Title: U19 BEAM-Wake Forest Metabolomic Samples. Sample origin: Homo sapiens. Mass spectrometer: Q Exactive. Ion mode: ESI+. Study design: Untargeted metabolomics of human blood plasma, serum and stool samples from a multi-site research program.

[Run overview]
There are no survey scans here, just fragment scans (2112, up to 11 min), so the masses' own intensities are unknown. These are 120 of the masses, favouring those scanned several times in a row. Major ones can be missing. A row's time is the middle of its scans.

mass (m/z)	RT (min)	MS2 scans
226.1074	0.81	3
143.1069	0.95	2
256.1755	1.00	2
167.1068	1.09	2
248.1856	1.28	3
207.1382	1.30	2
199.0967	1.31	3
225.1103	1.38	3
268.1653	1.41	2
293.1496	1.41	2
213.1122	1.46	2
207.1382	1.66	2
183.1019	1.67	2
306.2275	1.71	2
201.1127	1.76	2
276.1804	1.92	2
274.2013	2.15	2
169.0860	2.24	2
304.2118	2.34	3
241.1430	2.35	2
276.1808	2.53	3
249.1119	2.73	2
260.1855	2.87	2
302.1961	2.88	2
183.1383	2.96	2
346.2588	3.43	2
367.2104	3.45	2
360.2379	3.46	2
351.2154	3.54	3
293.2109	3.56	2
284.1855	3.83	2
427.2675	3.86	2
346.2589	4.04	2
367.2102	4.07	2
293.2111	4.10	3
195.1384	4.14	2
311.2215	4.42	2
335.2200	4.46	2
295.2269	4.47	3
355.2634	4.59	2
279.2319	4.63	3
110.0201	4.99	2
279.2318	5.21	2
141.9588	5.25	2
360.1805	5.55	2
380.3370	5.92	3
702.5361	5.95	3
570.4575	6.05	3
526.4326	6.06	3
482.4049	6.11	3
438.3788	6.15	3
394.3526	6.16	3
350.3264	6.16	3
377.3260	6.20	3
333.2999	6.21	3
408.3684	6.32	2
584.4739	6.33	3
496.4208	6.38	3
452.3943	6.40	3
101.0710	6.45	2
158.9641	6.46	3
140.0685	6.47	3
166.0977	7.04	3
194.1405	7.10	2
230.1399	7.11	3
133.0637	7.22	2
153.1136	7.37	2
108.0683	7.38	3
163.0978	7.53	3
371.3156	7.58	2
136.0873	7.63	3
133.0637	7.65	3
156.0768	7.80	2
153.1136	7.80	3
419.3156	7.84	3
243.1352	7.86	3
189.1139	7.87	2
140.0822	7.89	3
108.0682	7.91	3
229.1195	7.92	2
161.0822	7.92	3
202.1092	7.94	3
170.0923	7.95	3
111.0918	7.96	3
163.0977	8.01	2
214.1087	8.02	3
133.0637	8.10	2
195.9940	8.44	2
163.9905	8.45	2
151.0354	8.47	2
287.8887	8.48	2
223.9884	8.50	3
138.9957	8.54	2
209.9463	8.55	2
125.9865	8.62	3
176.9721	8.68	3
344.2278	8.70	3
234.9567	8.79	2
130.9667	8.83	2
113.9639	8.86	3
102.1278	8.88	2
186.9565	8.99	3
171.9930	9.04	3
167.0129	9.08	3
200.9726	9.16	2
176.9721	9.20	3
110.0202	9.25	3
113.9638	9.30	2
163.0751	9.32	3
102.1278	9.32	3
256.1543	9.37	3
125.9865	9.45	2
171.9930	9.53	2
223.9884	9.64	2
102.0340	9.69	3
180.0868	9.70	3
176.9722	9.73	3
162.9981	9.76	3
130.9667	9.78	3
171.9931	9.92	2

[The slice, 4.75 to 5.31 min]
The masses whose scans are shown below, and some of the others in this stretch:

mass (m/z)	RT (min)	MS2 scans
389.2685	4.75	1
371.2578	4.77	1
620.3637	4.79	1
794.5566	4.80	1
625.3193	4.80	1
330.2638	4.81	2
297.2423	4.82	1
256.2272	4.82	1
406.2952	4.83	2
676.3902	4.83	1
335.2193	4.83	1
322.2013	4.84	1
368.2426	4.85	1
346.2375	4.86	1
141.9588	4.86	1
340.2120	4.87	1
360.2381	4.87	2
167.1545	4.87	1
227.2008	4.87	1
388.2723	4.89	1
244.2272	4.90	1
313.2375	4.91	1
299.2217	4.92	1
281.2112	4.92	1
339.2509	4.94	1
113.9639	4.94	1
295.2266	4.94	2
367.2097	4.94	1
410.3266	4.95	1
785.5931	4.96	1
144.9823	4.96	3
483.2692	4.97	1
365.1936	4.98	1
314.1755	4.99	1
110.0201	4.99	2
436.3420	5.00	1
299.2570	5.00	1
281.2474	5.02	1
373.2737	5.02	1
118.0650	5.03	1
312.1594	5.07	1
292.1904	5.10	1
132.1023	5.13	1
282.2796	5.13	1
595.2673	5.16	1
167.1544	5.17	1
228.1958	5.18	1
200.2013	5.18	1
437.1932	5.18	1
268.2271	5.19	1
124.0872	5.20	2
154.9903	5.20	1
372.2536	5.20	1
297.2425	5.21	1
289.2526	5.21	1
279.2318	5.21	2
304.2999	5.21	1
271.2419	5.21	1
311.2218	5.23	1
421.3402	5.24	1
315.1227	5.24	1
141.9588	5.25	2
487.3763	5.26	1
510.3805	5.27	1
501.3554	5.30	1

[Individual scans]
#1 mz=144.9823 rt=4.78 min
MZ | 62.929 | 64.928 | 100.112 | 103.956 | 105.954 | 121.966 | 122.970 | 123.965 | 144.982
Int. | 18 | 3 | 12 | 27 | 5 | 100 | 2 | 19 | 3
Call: Reads as inorganic or metal-containing ion. (p = 0.80)

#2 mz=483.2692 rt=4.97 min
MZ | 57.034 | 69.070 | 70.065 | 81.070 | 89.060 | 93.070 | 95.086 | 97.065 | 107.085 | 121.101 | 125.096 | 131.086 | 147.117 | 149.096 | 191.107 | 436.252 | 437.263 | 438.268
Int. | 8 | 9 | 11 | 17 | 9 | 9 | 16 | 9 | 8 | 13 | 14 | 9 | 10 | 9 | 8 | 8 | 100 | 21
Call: Losses from the precursor: CH2O2 to 437.263. Small ions: 149.096 C10H13O+, 147.117 C11H15+, 131.086 C10H11+, 125.096 C8H13O+, 121.101 C9H13+, 107.085 C8H11+, 97.065 C6H9O+, 95.086 C7H11+, 93.070 C7H9+, 89.060 C4H9O2+, 81.070 C6H9+, 70.065 C4H8N+, 69.070 C5H9+, 57.034 C3H5O+.

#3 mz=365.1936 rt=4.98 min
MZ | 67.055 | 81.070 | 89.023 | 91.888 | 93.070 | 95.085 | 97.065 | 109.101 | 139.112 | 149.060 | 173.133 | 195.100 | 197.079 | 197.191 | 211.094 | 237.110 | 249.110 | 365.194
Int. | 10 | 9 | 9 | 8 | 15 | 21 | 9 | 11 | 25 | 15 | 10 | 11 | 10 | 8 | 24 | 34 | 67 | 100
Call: Best ion formula, uncertain: C18H30NaO6+. (p = 0.75).
Assigned peaks:
  67.055 C5H7+
  81.070 C6H9+
  89.023 C3H5O3+
  93.070 C7H9+
  95.085 C7H11+
  97.065 C6H9O+
  109.101 C8H13+
  139.112 C9H15O+
  149.060 C9H9O2+
  173.133 C13H17+
  195.100 C9H16NaO3+
  197.079 C8H14NaO4+
  197.191 C13H25O+
  211.094 C9H16NaO4+
  237.110 C11H18NaO4+
  249.110 C12H18NaO4+
  365.194 precursor

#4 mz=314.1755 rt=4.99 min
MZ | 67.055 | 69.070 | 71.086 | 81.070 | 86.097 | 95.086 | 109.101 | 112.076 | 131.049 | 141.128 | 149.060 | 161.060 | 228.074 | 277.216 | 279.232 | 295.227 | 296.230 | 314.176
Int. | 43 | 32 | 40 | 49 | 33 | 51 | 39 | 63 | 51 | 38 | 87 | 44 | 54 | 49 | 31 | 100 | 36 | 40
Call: The ion is C19H24NO3+. (p = 0.98).
Assigned peaks:
  67.055 C5H7+
  69.070 C5H9+
  71.086 C5H11+
  81.070 C6H9+
  86.097 C5H12N+
  95.086 C7H11+
  109.101 C8H13+
  112.076 C6H10NO+
  131.049 C9H7O+
  141.128 C9H17O+
  149.060 C9H9O2+
  161.060 C10H9O2+
  314.176 precursor

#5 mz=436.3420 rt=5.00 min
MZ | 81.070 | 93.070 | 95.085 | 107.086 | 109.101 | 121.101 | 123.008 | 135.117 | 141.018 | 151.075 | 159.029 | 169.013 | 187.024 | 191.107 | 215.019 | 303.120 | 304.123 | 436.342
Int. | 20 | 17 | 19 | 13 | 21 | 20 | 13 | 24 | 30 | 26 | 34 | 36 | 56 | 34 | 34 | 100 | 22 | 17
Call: Best ion formula, uncertain: C26H46NO4+. This scan alone may not settle the call. (p = 0.84).
Assigned peaks:
  81.070 C6H9+
  93.070 C7H9+
  95.085 C7H11+
  107.086 C8H11+
  109.101 C8H13+
  121.101 C9H13+
  135.117 C10H15+
  141.018 C6H5O4+
  151.075 C9H11O2+
  191.107 C12H15O2+
  436.342 precursor
Candidates for C26H42O4 [M+NH4]+, with the chance of each:
  Maxacalcitol, C=C1C(=CC=C2CCCC3(C)C2CCC3C(C)OCCC(C)(C)O)CC(O)CC1O 0.25
  other 0.75

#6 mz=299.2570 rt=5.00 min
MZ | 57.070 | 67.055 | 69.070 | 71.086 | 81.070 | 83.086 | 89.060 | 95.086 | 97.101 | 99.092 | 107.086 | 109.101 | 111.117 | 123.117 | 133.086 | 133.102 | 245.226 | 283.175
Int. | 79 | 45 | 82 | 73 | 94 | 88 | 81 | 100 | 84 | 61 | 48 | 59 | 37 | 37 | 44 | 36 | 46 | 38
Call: Ion C18H35O3+, likely [M+H]+ of C18H34O3; structure open. (p = 0.82).
Assigned peaks:
  57.070 C4H9+
  67.055 C5H7+
  69.070 C5H9+
  71.086 C5H11+
  81.070 C6H9+
  83.086 C6H11+
  95.086 C7H11+
  97.101 C7H13+
  107.086 C8H11+
  109.101 C8H13+
  111.117 C8H15+
  123.117 C9H15+
  133.102 C10H13+
  245.226 C18H29+ (loss of 3 H2O)

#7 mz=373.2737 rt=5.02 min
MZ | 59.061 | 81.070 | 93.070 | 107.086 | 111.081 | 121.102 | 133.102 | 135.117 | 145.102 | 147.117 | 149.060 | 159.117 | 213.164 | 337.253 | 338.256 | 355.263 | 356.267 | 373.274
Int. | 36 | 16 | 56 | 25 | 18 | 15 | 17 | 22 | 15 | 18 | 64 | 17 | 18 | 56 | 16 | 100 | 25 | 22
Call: The ion is C24H37O3+. May be an in-source fragment. (p = 1.00).
Assigned peaks:
  81.070 C6H9+
  93.070 C7H9+
  107.086 C8H11+
  111.081 C7H11O+
  121.102 C9H13+
  133.102 C10H13+
  135.117 C10H15+
  145.102 C11H13+
  147.117 C11H15+
  149.060 C9H9O2+
  159.117 C12H15+
  213.164 C16H21+
  337.253 C24H33O+ (loss of 2 H2O)
  355.263 C24H35O2+ (loss of H2O)
  373.274 precursor

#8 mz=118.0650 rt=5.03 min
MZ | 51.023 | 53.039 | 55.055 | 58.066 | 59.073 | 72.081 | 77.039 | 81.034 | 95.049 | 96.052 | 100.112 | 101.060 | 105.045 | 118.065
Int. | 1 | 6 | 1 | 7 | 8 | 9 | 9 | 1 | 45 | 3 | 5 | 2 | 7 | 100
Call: The ion is C8H8N+.

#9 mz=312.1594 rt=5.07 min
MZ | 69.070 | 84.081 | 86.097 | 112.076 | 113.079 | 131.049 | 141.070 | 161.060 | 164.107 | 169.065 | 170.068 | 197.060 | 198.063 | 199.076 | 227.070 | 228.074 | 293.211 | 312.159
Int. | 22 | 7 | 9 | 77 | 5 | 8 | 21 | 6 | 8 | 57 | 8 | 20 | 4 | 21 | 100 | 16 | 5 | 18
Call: [M+H]+ of C19H21NO3, probably Piperettine, O=C(C=CC=CC=Cc1ccc2c(c1)OCO2)N1CCCCC1. (p = 0.72).
Assigned peaks:
  69.070 C5H9+
  84.081 C5H10N+ tetrahydropyridinium (piperidine type)
  86.097 C5H12N+
  112.076 C6H10NO+
  131.049 C9H7O+
  141.070 C11H9+
  161.060 C10H9O2+
  164.107 C10H14NO+
  169.065 C12H9O+
  197.060 C13H9O2+
  199.076 C13H11O2+
  227.070 C14H11O3+ (loss of C5H11N)
  312.159 precursor
Candidates for C19H21NO3 [M+H]+, with the chance of each:
  Piperettine, O=C(C=CC=CC=Cc1ccc2c(c1)OCO2)N1CCCCC1 0.72
  other 0.28

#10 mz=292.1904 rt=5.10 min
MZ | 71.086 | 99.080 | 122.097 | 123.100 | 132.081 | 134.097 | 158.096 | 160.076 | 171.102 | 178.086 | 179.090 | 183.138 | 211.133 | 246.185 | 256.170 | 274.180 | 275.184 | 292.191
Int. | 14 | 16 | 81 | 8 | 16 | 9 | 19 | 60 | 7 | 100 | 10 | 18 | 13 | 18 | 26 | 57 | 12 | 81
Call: Ion C17H26NO3+, likely [M+H]+ of C17H25NO3; structure open. (p = 0.82).
Assigned peaks:
  71.086 C5H11+
  99.080 C6H11O+
  122.097 C8H12N+
  132.081 C9H10N+
  134.097 C9H12N+
  158.096 C11H12N+
  160.076 C10H10NO+
  171.102 C9H15O3+
  178.086 C10H12NO2+
  183.138 C11H19O2+
  211.133 C12H19O3+ (loss of C5H7N)
  246.185 C16H24NO+ (loss of CH2O2)
  256.170 C17H22NO+ (loss of 2 H2O)
  274.180 C17H24NO2+ (loss of H2O)
  292.191 precursor

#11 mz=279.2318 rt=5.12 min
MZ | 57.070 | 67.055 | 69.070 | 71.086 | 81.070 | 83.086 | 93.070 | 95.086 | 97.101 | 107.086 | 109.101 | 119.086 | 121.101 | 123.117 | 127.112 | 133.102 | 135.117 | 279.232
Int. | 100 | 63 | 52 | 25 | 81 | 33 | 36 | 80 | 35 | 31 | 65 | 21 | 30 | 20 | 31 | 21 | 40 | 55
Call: The ion is C18H31O2+. (p = 1.00).
Assigned peaks:
  57.070 C4H9+
  67.055 C5H7+
  69.070 C5H9+
  71.086 C5H11+
  81.070 C6H9+
  83.086 C6H11+
  93.070 C7H9+
  95.086 C7H11+
  97.101 C7H13+
  107.086 C8H11+
  109.101 C8H13+
  119.086 C9H11+
  121.101 C9H13+
  123.117 C9H15+
  127.112 C8H15O+
  133.102 C10H13+
  135.117 C10H15+
  279.232 precursor

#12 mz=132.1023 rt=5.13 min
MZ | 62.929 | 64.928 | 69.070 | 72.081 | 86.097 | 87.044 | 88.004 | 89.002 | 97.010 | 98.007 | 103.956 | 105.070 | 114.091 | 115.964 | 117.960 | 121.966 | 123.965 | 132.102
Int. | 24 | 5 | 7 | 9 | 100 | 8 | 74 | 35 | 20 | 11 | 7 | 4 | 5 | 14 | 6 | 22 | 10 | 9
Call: Tentatively Leucine, CC(C)CC(N)C(=O)O or a related isomer (C6H13NO2, [M+H]+). Some main peaks are unassigned, so the spectrum may be mixed.

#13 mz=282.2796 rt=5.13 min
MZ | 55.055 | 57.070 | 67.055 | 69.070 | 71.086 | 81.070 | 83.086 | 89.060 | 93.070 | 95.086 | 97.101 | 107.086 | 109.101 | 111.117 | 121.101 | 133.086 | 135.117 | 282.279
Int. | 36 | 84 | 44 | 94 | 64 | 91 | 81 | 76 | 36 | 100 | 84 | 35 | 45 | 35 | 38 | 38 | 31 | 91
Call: The ion is C18H36NO+. (p = 1.00).
Assigned peaks:
  55.055 C4H7+
  57.070 C4H9+
  67.055 C5H7+
  69.070 C5H9+
  71.086 C5H11+
  81.070 C6H9+
  83.086 C6H11+
  93.070 C7H9+
  95.086 C7H11+
  97.101 C7H13+
  107.086 C8H11+
  109.101 C8H13+
  111.117 C8H15+
  121.101 C9H13+
  135.117 C10H15+
  282.279 precursor

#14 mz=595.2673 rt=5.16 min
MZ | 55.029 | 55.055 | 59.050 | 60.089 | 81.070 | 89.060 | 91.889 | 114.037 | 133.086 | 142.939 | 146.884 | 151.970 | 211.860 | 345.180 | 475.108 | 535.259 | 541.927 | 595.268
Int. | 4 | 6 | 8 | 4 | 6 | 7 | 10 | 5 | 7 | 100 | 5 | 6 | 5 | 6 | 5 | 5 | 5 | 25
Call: Small ions: 133.086 C6H13O3+, 89.060 C4H9O2+, 81.070 C6H9+, 59.050 C3H7O+, 55.055 C4H7+.

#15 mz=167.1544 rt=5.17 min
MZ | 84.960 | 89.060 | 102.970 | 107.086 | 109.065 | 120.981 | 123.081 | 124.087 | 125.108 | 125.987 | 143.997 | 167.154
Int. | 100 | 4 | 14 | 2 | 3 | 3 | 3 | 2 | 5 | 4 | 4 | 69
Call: Best ion formula, uncertain: C10H19N2+. This spectrum alone may not be enough to confirm it. Some main peaks are unassigned, so the spectrum may be mixed.

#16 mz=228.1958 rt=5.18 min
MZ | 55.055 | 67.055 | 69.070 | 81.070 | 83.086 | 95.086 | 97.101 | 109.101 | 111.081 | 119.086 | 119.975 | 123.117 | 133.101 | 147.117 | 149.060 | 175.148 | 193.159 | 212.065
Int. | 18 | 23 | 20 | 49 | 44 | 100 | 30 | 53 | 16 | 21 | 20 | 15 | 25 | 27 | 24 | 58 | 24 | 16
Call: The ion is C13H26NO2+. (p = 1.00). Class: Fatty Acyls.
Assigned peaks:
  55.055 C4H7+
  67.055 C5H7+
  69.070 C5H9+
  81.070 C6H9+
  83.086 C6H11+
  95.086 C7H11+
  97.101 C7H13+
  109.101 C8H13+
  111.081 C7H11O+
  119.086 C9H11+
  123.117 C9H15+
  133.101 C10H13+
  147.117 C11H15+
  175.148 C13H19+ (loss of 2 H2O + NH3)
  193.159 C13H21O+ (loss of H2O + NH3)

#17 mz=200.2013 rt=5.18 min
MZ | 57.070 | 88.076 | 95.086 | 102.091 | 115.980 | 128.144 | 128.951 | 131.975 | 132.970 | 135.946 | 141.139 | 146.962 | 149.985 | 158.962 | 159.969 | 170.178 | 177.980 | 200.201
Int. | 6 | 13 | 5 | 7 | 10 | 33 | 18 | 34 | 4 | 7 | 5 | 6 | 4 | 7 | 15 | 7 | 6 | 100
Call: Ion C12H26NO+, likely [M+H]+ of C12H25NO; structure open.

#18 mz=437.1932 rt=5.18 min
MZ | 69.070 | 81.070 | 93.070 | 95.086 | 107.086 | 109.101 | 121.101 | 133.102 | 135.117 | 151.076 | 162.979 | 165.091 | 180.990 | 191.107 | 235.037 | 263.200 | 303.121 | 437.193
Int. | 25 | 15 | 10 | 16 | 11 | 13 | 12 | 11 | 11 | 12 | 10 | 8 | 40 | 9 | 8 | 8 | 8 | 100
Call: Best ion formula, uncertain: C24H30NaO6+. (p = 0.71).
Assigned peaks:
  69.070 C5H9+
  81.070 C6H9+
  93.070 C7H9+
  95.086 C7H11+
  107.086 C8H11+
  109.101 C8H13+
  121.101 C9H13+
  133.102 C10H13+
  135.117 C10H15+
  151.076 C9H11O2+
  165.091 C10H13O2+
  191.107 C12H15O2+
  235.037 C13H8NaO3+
  263.200 C17H27O2+
  303.121 C15H20NaO5+
  437.193 precursor

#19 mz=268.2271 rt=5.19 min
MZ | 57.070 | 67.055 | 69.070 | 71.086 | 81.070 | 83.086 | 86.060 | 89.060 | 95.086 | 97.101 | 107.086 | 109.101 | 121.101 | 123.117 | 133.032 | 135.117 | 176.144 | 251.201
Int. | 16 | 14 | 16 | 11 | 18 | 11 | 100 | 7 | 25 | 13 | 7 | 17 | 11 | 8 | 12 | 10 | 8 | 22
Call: The ion is C16H30NO2+. (p = 0.99).
Assigned peaks:
  57.070 C4H9+
  67.055 C5H7+
  69.070 C5H9+
  71.086 C5H11+
  81.070 C6H9+
  83.086 C6H11+
  86.060 C4H8NO+
  95.086 C7H11+
  97.101 C7H13+
  107.086 C8H11+
  109.101 C8H13+
  121.101 C9H13+
  123.117 C9H15+
  135.117 C10H15+
  251.201 C16H27O2+ (loss of NH3)

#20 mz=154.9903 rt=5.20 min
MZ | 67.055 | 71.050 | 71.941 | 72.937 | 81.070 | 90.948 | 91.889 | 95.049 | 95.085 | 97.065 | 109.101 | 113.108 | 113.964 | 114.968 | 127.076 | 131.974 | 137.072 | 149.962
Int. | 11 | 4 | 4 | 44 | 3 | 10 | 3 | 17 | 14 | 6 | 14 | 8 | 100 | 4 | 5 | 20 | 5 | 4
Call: Probably not a sample metabolite as such: iron adduct ion, FeC4H7N2O+. (p = 0.96)

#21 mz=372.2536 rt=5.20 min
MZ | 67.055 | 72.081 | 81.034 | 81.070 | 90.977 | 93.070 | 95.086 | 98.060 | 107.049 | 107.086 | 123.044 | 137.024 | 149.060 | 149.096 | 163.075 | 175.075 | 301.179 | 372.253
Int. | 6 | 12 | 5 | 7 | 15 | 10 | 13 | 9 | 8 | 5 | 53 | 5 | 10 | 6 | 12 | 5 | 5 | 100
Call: Ion C23H34NO3+, likely [M+H]+ of C23H33NO3; structure open. (p = 0.87).
Assigned peaks:
  67.055 C5H7+
  72.081 C4H10N+
  81.034 C5H5O+
  81.070 C6H9+
  93.070 C7H9+
  95.086 C7H11+
  98.060 C5H8NO+
  107.049 C7H7O+
  107.086 C8H11+
  123.044 C7H7O2+
  137.024 C7H5O3+
  149.060 C9H9O2+
  149.096 C10H13O+
  163.075 C10H11O2+
  175.075 C11H11O2+
  301.179 C19H25O3+ (loss of C4H9N)
  372.253 precursor
Candidates for C23H33NO3 [M+H]+, with the chance of each:
  O=C(C=CC=CCCCCCCCCc1ccc(O)c(O)c1)N1CCCC1 (in silico) 0.17
  other 0.83

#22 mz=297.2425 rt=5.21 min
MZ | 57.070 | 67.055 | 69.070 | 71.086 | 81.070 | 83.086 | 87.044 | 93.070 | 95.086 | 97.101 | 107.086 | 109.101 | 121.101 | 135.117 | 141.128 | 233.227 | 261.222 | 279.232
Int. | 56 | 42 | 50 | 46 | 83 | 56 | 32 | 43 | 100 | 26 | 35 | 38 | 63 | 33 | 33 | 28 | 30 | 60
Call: Tentatively the lipid FA 18:1;O2 (C18H34O4, [M+H-H2O]+). (p = 0.53).
Assigned peaks:
  57.070 C4H9+
  67.055 C5H7+
  69.070 C5H9+
  71.086 C5H11+
  81.070 C6H9+
  83.086 C6H11+
  87.044 C4H7O2+
  93.070 C7H9+
  95.086 C7H11+
  97.101 C7H13+
  107.086 C8H11+
  109.101 C8H13+
  121.101 C9H13+
  135.117 C10H15+
  141.128 C9H17O+
  233.227 C17H29+ (loss of CH2O2 + H2O)
  261.222 C18H29O+ (loss of 2 H2O)
  279.232 C18H31O2+ (loss of H2O)

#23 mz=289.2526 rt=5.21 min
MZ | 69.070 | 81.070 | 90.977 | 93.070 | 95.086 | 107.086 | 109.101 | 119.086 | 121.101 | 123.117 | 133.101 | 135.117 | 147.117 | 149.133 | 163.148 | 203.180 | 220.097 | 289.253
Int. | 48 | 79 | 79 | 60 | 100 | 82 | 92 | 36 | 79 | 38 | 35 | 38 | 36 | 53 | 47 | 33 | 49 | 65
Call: The ion is C20H33O+. (p = 1.00).
Assigned peaks:
  69.070 C5H9+
  81.070 C6H9+
  93.070 C7H9+
  95.086 C7H11+
  107.086 C8H11+
  109.101 C8H13+
  119.086 C9H11+
  121.101 C9H13+
  123.117 C9H15+
  133.101 C10H13+
  135.117 C10H15+
  147.117 C11H15+
  149.133 C11H17+
  163.148 C12H19+
  203.180 C15H23+ (loss of C5H10O)
  289.253 precursor

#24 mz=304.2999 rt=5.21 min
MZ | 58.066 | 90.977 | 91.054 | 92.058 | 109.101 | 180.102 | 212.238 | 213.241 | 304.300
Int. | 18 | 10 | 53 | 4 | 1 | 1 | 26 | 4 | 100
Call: [M]+ of C21H38N: Benzododecinium, CCCCCCCCCCCC[N+](C)(C)Cc1ccccc1, or an isomer much like it. (p = 0.94).
Assigned peaks:
  58.066 C3H8N+
  91.054 C7H7+
  212.238 C14H30N+ (loss of C7H8)
  304.300 precursor

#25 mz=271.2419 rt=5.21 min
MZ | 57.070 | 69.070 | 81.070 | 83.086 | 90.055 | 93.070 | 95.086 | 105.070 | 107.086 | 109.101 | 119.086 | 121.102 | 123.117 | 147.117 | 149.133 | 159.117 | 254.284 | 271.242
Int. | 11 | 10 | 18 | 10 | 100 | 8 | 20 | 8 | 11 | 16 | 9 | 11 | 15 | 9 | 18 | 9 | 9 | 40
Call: The ion is C20H31+. (p = 0.98).
Assigned peaks:
  57.070 C4H9+
  69.070 C5H9+
  81.070 C6H9+
  83.086 C6H11+
  93.070 C7H9+
  95.086 C7H11+
  105.070 C8H9+
  107.086 C8H11+
  109.101 C8H13+
  119.086 C9H11+
  121.102 C9H13+
  123.117 C9H15+
  147.117 C11H15+
  149.133 C11H17+
  159.117 C12H15+
  271.242 precursor

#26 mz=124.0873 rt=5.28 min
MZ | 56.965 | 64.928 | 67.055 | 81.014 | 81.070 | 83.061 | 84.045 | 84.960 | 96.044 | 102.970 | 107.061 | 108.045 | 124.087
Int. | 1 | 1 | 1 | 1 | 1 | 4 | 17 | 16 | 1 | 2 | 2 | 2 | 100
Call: Best ion formula, uncertain: C6H10N3+. This spectrum alone may not be enough to confirm it.

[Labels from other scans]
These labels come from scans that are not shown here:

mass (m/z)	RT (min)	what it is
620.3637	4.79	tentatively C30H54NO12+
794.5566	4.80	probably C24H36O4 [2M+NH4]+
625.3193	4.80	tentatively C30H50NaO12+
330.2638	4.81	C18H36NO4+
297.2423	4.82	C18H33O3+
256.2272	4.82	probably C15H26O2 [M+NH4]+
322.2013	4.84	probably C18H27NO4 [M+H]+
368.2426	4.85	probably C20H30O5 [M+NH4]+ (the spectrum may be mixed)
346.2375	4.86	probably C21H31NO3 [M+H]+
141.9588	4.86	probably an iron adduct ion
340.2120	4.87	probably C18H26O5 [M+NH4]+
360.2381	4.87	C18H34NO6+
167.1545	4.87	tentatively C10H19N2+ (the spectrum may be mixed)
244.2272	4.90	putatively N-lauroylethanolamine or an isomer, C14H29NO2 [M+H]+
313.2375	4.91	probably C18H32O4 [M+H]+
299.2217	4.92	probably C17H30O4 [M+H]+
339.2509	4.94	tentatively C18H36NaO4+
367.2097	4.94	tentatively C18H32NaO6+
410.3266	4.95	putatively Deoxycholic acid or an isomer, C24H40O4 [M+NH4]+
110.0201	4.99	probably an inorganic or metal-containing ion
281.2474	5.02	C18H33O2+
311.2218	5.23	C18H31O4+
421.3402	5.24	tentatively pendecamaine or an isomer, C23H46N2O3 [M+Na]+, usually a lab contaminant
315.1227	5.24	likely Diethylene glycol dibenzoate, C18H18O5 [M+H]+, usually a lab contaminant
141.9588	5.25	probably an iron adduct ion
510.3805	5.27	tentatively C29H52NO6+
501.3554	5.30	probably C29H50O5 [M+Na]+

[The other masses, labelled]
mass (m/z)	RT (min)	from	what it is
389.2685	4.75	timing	probably [M+H]+ of the molecule that gives 794.5566 (C24H36O4)
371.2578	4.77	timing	probably [M+H-H2O]+ of the molecule that gives 794.5566 (C24H36O4)
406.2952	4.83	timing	probably [M+NH4]+ of the molecule that gives 794.5566 (C24H36O4)
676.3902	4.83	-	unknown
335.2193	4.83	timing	probably [M+Na]+ of the molecule that gives 313.2375 (C18H32O4)
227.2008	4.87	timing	probably [M+H-NH3]+ of the molecule that gives 244.2272 (putatively N-lauroylethanolamine or an isomer)
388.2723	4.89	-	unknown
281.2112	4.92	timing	probably [M+H-H2O]+ of the molecule that gives 299.2217 (C17H30O4)
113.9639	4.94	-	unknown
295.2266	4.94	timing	probably [M+H-H2O]+ of the molecule that gives 313.2375 (C18H32O4)
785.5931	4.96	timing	probably [2M+H]+ of the molecule that gives 410.3266 (putatively Deoxycholic acid or an isomer)
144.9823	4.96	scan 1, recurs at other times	probably an inorganic or metal-containing ion (perhaps background, or a peak's tail)
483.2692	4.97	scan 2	unknown
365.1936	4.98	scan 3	tentatively C18H30NaO6+
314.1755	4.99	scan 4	C19H24NO3+
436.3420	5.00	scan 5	tentatively C26H46NO4+
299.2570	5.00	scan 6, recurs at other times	probably C18H34O3 [M+H]+ (perhaps background, or a peak's tail)
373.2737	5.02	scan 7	C24H37O3+
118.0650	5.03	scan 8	probably C8H8N+
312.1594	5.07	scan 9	likely Piperettine, C19H21NO3 [M+H]+
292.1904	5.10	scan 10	probably C17H25NO3 [M+H]+
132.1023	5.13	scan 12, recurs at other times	tentatively Leucine or an isomer, C6H13NO2 [M+H]+ (the spectrum may be mixed) (perhaps background, or a peak's tail)
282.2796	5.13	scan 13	C18H36NO+
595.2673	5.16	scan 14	unknown
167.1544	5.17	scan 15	tentatively C10H19N2+ (the spectrum may be mixed)
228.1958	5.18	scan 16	C13H26NO2+
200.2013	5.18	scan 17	probably C12H25NO [M+H]+
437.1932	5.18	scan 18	tentatively C24H30NaO6+
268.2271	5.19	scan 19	C16H30NO2+
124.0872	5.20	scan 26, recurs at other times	tentatively C6H10N3+ (perhaps background, or a peak's tail)
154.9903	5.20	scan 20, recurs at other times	probably an iron adduct ion (perhaps background, or a peak's tail)
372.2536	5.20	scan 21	probably C23H33NO3 [M+H]+
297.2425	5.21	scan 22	tentatively FA 18:1;O2, C18H34O4 [M+H-H2O]+
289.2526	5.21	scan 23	C20H33O+
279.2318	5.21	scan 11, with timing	probably [M+H-2H2O]+ of the molecule that gives 297.2425 (tentatively FA 18:1;O2)
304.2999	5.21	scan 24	Benzododecinium or an isomer, C21H38N [M]+, usually a lab contaminant
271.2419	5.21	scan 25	C20H31+
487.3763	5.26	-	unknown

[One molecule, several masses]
- At 4.80 min, 4 masses probably come from one molecule, C24H36O4: 794.5566 [2M+NH4]+, 389.2685 [M+H]+, 406.2952 [M+NH4]+ and 371.2578 [M+H-H2O]+.
- At 4.90 min, 2 masses probably come from one molecule, putatively N-lauroylethanolamine or an isomer (C14H29NO2): 244.2272 [M+H]+ and 227.2008 [M+H-NH3]+.
- At 4.91 min, 3 masses probably come from one molecule, C18H32O4: 313.2375 [M+H]+, 335.2193 [M+Na]+ and 295.2266 [M+H-H2O]+.
- At 4.92 min, 2 masses probably come from one molecule, C17H30O4: 299.2217 [M+H]+ and 281.2112 [M+H-H2O]+.
- At 4.95 min, 2 masses probably come from one molecule, putatively Deoxycholic acid or an isomer (C24H40O4): 410.3266 [M+NH4]+ and 785.5931 [2M+H]+.
- At 5.21 min, 2 masses probably come from one molecule, tentatively FA 18:1;O2 (C18H34O4): 297.2425 [M+H-H2O]+ and 279.2318 [M+H-2H2O]+.